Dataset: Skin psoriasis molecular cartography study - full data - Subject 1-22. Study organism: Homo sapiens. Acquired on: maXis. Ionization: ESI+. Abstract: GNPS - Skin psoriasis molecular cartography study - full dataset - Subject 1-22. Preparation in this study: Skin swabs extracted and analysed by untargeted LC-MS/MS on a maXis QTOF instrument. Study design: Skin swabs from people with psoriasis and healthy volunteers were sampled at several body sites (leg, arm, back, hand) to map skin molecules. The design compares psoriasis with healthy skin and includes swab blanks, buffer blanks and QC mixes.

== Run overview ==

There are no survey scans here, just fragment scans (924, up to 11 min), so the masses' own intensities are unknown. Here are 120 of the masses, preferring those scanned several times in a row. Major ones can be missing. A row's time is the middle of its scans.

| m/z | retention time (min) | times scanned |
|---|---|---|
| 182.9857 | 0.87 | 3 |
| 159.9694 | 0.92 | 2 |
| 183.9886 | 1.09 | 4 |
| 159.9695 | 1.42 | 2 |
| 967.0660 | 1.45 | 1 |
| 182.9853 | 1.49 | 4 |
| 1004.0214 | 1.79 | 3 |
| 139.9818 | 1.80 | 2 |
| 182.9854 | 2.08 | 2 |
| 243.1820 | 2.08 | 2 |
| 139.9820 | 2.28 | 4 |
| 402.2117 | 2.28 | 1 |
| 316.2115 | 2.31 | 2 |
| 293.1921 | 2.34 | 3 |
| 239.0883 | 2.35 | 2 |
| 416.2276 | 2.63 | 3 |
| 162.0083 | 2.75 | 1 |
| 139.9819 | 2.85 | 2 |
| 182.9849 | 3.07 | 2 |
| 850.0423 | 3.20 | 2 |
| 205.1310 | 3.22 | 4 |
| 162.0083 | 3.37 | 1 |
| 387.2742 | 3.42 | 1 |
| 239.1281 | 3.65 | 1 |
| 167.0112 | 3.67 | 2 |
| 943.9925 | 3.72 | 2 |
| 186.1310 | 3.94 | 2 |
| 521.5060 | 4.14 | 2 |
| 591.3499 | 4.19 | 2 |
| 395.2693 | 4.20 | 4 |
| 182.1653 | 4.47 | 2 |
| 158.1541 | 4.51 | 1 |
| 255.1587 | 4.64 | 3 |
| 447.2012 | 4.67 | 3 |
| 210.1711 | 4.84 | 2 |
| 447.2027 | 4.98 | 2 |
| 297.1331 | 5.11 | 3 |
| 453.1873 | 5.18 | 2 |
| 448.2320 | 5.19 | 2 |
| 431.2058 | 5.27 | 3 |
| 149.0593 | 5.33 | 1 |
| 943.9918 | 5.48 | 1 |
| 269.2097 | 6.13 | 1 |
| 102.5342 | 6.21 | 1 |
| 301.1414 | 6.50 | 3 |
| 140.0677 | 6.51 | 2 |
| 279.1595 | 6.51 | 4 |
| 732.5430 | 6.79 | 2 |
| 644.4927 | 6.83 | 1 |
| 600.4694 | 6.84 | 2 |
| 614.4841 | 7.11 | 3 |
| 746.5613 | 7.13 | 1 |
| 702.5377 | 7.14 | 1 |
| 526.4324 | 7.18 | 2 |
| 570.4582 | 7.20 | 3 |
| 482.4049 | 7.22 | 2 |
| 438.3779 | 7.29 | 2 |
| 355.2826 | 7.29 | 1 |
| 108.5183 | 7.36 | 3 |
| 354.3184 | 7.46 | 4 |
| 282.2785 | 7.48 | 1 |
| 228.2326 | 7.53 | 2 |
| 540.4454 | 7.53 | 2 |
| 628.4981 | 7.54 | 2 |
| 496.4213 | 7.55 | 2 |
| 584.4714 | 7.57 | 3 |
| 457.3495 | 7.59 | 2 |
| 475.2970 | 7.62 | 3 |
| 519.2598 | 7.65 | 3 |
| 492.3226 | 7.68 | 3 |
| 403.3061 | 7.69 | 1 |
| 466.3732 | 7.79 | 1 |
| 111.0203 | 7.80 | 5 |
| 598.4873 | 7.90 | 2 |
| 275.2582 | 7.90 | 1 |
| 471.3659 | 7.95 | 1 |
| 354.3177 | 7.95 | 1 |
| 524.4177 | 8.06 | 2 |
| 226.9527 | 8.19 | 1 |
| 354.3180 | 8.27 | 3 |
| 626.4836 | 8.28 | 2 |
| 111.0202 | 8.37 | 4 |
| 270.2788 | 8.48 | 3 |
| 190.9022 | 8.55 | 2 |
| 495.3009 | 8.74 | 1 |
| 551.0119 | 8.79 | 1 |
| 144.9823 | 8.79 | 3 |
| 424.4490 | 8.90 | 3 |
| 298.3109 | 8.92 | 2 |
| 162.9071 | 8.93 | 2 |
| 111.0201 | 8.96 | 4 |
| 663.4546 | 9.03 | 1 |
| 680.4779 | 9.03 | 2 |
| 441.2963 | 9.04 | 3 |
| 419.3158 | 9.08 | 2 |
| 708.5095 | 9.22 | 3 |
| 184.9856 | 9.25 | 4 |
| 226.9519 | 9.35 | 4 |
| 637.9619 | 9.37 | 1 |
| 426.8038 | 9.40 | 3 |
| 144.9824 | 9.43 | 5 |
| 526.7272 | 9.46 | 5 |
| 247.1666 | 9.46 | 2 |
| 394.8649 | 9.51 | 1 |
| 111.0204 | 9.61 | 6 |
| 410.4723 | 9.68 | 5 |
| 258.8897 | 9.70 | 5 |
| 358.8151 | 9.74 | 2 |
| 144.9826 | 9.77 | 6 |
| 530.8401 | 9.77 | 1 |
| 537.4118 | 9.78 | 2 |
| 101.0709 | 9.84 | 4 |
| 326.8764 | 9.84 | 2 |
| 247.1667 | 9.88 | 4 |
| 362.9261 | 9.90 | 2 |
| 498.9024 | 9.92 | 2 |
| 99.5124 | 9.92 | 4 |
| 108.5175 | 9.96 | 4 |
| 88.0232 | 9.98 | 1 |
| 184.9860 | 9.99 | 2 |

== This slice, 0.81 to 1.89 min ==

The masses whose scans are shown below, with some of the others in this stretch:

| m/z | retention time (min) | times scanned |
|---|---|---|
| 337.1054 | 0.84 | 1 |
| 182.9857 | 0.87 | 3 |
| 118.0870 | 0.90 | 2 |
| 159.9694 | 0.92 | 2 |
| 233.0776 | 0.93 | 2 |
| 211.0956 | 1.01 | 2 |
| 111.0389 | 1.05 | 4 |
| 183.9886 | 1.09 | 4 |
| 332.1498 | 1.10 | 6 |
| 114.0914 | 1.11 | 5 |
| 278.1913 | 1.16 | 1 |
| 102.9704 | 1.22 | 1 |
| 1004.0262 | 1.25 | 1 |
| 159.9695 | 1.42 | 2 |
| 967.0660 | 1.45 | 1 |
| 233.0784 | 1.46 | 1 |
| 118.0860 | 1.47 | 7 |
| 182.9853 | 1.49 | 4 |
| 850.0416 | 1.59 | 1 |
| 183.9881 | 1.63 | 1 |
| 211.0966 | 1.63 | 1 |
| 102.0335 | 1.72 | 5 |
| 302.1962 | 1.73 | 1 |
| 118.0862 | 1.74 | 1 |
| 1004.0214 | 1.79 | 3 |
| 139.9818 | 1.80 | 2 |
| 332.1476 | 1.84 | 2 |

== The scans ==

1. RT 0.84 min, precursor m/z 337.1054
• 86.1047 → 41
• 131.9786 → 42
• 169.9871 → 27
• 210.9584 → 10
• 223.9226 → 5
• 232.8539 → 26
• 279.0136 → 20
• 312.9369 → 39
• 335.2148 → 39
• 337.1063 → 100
Ion formula probably C18H18NaO5+. Another ion of the same compound would help confirm this. Much of the strong signal is not assigned to this ion.

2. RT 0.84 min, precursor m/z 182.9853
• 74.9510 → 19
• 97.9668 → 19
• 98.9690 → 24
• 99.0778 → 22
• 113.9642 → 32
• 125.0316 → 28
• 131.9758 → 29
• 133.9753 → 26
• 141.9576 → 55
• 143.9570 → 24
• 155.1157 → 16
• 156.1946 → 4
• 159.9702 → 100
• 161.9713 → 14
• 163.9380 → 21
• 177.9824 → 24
Likely inorganic or metal-containing ion.

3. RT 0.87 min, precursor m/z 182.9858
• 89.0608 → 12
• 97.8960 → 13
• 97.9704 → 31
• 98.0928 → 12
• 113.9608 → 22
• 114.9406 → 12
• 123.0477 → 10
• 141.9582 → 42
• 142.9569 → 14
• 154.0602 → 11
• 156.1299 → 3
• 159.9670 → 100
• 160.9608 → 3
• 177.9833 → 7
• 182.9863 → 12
Likely inorganic or metal-containing ion.

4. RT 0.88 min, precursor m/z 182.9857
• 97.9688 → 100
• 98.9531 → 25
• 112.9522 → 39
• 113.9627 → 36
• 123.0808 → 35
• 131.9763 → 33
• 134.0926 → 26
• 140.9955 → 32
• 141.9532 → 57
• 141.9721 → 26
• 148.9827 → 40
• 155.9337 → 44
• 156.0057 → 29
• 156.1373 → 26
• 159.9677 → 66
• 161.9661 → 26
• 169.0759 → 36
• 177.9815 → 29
Likely inorganic or metal-containing ion. This scan alone may not settle the call.

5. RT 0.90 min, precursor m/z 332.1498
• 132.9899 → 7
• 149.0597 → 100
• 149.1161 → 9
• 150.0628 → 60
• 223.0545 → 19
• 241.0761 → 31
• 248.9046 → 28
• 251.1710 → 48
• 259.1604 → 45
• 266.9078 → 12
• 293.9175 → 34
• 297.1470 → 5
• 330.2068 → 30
Composition C18H22NO5+; not identified further. This scan alone may not settle the call. Much of the strong signal is not assigned to this ion.

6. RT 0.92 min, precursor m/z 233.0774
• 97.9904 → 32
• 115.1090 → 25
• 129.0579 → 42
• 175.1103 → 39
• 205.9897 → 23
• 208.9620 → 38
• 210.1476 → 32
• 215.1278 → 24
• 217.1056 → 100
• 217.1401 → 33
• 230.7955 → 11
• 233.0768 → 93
Ion formula probably C11H14NaO4+. Another ion of the same compound would help confirm this. Much of the strong signal is not assigned to this ion.

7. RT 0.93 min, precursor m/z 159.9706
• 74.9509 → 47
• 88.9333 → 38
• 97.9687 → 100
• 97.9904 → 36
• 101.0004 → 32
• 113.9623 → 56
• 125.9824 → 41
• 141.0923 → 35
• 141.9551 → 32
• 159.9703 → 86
Ion formula probably C4H2NO4S+. This scan alone may not settle the call.

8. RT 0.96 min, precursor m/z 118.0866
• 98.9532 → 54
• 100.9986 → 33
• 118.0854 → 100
Ion formula probably C5H12NO2+. This scan alone may not settle the call.

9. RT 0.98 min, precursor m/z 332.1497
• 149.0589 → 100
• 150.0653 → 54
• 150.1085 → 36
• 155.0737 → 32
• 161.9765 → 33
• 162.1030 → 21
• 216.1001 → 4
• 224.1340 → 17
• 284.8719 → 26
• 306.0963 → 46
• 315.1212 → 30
Ion formula probably C18H22NO5+. Much of the strong signal is not assigned to this ion.

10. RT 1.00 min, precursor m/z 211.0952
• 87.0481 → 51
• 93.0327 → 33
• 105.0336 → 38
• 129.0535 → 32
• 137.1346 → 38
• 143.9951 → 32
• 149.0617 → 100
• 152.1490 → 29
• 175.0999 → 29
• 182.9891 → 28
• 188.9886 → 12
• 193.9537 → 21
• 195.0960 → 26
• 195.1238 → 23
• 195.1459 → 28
Ion formula probably C11H15O4+. This scan alone may not settle the call. Much of the strong signal is not assigned to this ion.

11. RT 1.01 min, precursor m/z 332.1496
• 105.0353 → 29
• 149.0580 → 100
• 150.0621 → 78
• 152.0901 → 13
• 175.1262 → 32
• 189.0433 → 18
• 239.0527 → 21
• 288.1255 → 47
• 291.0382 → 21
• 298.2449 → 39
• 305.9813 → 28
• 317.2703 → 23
Composition C18H22NO5+; not identified further. This scan alone may not settle the call. Much of the strong signal is not assigned to this ion.

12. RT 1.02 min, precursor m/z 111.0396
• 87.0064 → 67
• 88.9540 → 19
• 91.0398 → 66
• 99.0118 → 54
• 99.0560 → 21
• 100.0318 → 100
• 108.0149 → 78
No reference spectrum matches. Formula: undetermined.

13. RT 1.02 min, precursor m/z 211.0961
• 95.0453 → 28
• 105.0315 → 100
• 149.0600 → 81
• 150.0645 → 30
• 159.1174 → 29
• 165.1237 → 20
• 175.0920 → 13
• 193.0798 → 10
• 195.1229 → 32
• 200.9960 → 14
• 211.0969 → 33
Ion formula probably C11H15O4+. This scan alone may not settle the call. Much of the strong signal is not assigned to this ion.

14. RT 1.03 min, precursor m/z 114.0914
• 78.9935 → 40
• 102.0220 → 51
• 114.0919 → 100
Composition C6H12NO+; not identified further. This scan alone may not settle the call.

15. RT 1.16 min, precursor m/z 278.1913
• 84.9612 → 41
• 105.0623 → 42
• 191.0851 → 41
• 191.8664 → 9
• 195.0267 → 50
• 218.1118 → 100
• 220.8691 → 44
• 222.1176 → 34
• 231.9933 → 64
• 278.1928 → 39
Ion formula probably C20H24N+. This scan alone may not settle the call. Much of the strong signal is not assigned to this ion.

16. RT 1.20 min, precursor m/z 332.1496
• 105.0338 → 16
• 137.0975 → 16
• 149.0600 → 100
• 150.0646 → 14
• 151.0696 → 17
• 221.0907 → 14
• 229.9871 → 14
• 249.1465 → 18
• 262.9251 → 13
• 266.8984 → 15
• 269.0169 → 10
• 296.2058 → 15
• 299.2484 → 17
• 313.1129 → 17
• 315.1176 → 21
Ion formula probably C18H22NO5+.

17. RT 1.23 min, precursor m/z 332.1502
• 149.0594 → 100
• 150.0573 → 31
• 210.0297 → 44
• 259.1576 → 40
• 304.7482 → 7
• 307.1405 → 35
Ion formula probably C18H22NO5+. This scan alone may not settle the call.
Assigned peaks: 149.0594 C9H9O2+; 259.1576 C16H21NO2+•; 307.1405 C16H21NO5+•

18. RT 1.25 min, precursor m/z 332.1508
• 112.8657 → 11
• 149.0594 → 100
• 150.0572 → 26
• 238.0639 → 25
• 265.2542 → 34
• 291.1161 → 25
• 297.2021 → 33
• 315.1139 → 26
Ion formula probably C18H22NO5+. This scan alone may not settle the call.

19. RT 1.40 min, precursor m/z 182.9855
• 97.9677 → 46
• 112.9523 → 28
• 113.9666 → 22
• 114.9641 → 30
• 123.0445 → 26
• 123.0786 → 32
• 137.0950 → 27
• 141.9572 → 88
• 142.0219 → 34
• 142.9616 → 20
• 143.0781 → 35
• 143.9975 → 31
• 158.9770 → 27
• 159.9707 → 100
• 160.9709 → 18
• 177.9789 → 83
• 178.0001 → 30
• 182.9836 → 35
Likely inorganic or metal-containing ion. This scan alone may not settle the call.

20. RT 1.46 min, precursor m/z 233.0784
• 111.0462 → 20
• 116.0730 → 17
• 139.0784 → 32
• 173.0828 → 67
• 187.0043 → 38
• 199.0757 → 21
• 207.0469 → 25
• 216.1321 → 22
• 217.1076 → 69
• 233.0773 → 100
Ion formula probably C11H14NaO4+. Another ion of the same compound would help confirm this. Much of the strong signal is not assigned to this ion.

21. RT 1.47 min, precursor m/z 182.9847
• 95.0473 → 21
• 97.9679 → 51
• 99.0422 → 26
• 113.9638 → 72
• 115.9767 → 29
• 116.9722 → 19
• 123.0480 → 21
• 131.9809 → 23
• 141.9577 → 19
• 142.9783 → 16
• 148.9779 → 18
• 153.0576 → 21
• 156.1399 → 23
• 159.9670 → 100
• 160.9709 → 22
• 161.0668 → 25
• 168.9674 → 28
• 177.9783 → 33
Likely inorganic or metal-containing ion. This scan alone may not settle the call.

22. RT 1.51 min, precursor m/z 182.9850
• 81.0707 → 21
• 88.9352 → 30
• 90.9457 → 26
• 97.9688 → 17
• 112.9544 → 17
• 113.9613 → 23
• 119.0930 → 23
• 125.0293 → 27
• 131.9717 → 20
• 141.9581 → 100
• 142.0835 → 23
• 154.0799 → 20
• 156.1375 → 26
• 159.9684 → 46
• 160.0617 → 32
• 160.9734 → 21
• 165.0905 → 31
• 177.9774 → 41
Likely inorganic or metal-containing ion. This scan alone may not settle the call.

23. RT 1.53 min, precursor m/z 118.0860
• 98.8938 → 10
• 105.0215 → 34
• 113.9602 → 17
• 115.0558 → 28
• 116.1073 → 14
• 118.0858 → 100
Ion formula probably C5H12NO2+.

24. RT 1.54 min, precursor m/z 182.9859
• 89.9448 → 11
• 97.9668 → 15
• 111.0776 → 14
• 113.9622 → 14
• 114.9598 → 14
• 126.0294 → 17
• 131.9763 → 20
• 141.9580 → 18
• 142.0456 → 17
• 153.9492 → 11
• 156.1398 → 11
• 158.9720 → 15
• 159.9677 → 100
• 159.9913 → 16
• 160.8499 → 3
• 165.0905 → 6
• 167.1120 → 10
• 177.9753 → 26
Likely inorganic or metal-containing ion.

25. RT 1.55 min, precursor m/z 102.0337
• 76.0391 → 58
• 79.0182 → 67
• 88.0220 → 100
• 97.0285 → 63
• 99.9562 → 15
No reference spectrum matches. Formula: undetermined.

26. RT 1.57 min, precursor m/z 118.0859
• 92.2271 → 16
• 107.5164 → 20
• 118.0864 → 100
Ion formula probably C5H12NO2+. This scan alone may not settle the call.

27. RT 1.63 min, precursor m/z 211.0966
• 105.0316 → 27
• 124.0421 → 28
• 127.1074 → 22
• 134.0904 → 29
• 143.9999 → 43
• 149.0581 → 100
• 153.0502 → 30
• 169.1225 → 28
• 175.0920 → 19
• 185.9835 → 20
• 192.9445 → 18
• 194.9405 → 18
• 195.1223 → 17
C11H15O4+; most likely C11H14O4 as [M+H]+. No structure assigned. Much of the strong signal is not assigned to this ion.

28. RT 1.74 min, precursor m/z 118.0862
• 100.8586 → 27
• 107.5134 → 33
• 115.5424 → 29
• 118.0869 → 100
Ion formula probably C5H12NO2+. This scan alone may not settle the call.

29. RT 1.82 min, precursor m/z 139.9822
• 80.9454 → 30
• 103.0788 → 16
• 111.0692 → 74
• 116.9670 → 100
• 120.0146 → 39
Likely inorganic or metal-containing ion. This scan alone may not settle the call.

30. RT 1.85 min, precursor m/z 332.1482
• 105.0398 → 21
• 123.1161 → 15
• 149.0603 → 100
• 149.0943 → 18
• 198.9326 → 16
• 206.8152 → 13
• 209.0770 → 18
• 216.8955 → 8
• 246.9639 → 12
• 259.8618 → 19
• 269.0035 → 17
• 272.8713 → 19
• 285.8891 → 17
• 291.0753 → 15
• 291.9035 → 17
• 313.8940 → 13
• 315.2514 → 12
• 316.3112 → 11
Composition C18H22NO5+; not identified further. This scan alone may not settle the call. Much of the strong signal is not assigned to this ion.

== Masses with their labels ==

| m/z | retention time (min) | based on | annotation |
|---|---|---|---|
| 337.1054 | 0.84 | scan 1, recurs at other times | tentatively C18H18NaO5+ (the spectrum may be mixed) (perhaps background, or a peak's tail) |
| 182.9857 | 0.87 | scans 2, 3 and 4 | probably an inorganic or metal-containing ion |
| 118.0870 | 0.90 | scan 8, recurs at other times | tentatively C5H12NO2+ (perhaps background, or a peak's tail) |
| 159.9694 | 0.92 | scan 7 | tentatively C4H2NO4S+ |
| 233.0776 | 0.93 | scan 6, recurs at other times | tentatively C11H14NaO4+ (the spectrum may be mixed) (perhaps background, or a peak's tail) |
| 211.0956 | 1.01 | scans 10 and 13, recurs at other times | tentatively C11H15O4+ (the spectrum may be mixed) (perhaps background, or a peak's tail) |
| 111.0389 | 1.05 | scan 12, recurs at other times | unassigned (perhaps background, or a peak's tail) |
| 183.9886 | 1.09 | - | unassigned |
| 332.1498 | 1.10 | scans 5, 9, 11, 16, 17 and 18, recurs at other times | probably C18H22NO5+ (the spectrum may be mixed) (perhaps background, or a peak's tail) |
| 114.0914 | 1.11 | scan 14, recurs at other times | probably C6H12NO+ (perhaps background, or a peak's tail) |
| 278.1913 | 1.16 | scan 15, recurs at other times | tentatively C20H24N+ (the spectrum may be mixed) (perhaps background, or a peak's tail) |
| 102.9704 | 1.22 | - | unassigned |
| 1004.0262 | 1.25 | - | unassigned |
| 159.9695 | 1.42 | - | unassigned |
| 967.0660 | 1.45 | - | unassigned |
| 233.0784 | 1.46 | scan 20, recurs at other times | tentatively C11H14NaO4+ (the spectrum may be mixed) (perhaps background, or a peak's tail) |
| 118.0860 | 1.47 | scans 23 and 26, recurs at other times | tentatively C5H12NO2+ (perhaps background, or a peak's tail) |
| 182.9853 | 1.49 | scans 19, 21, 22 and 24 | probably an inorganic or metal-containing ion |
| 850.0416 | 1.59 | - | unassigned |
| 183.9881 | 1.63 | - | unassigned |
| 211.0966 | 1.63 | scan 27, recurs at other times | probably C11H14O4 [M+H]+ (the spectrum may be mixed) (perhaps background, or a peak's tail) |
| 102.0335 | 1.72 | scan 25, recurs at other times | unassigned (perhaps background, or a peak's tail) |
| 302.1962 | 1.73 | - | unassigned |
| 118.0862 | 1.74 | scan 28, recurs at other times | tentatively C5H12NO2+ (perhaps background, or a peak's tail) |
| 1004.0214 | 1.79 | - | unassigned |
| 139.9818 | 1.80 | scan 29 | probably an inorganic or metal-containing ion |
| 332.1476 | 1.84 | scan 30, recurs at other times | probably C18H22NO5+ (the spectrum may be mixed) (perhaps background, or a peak's tail) |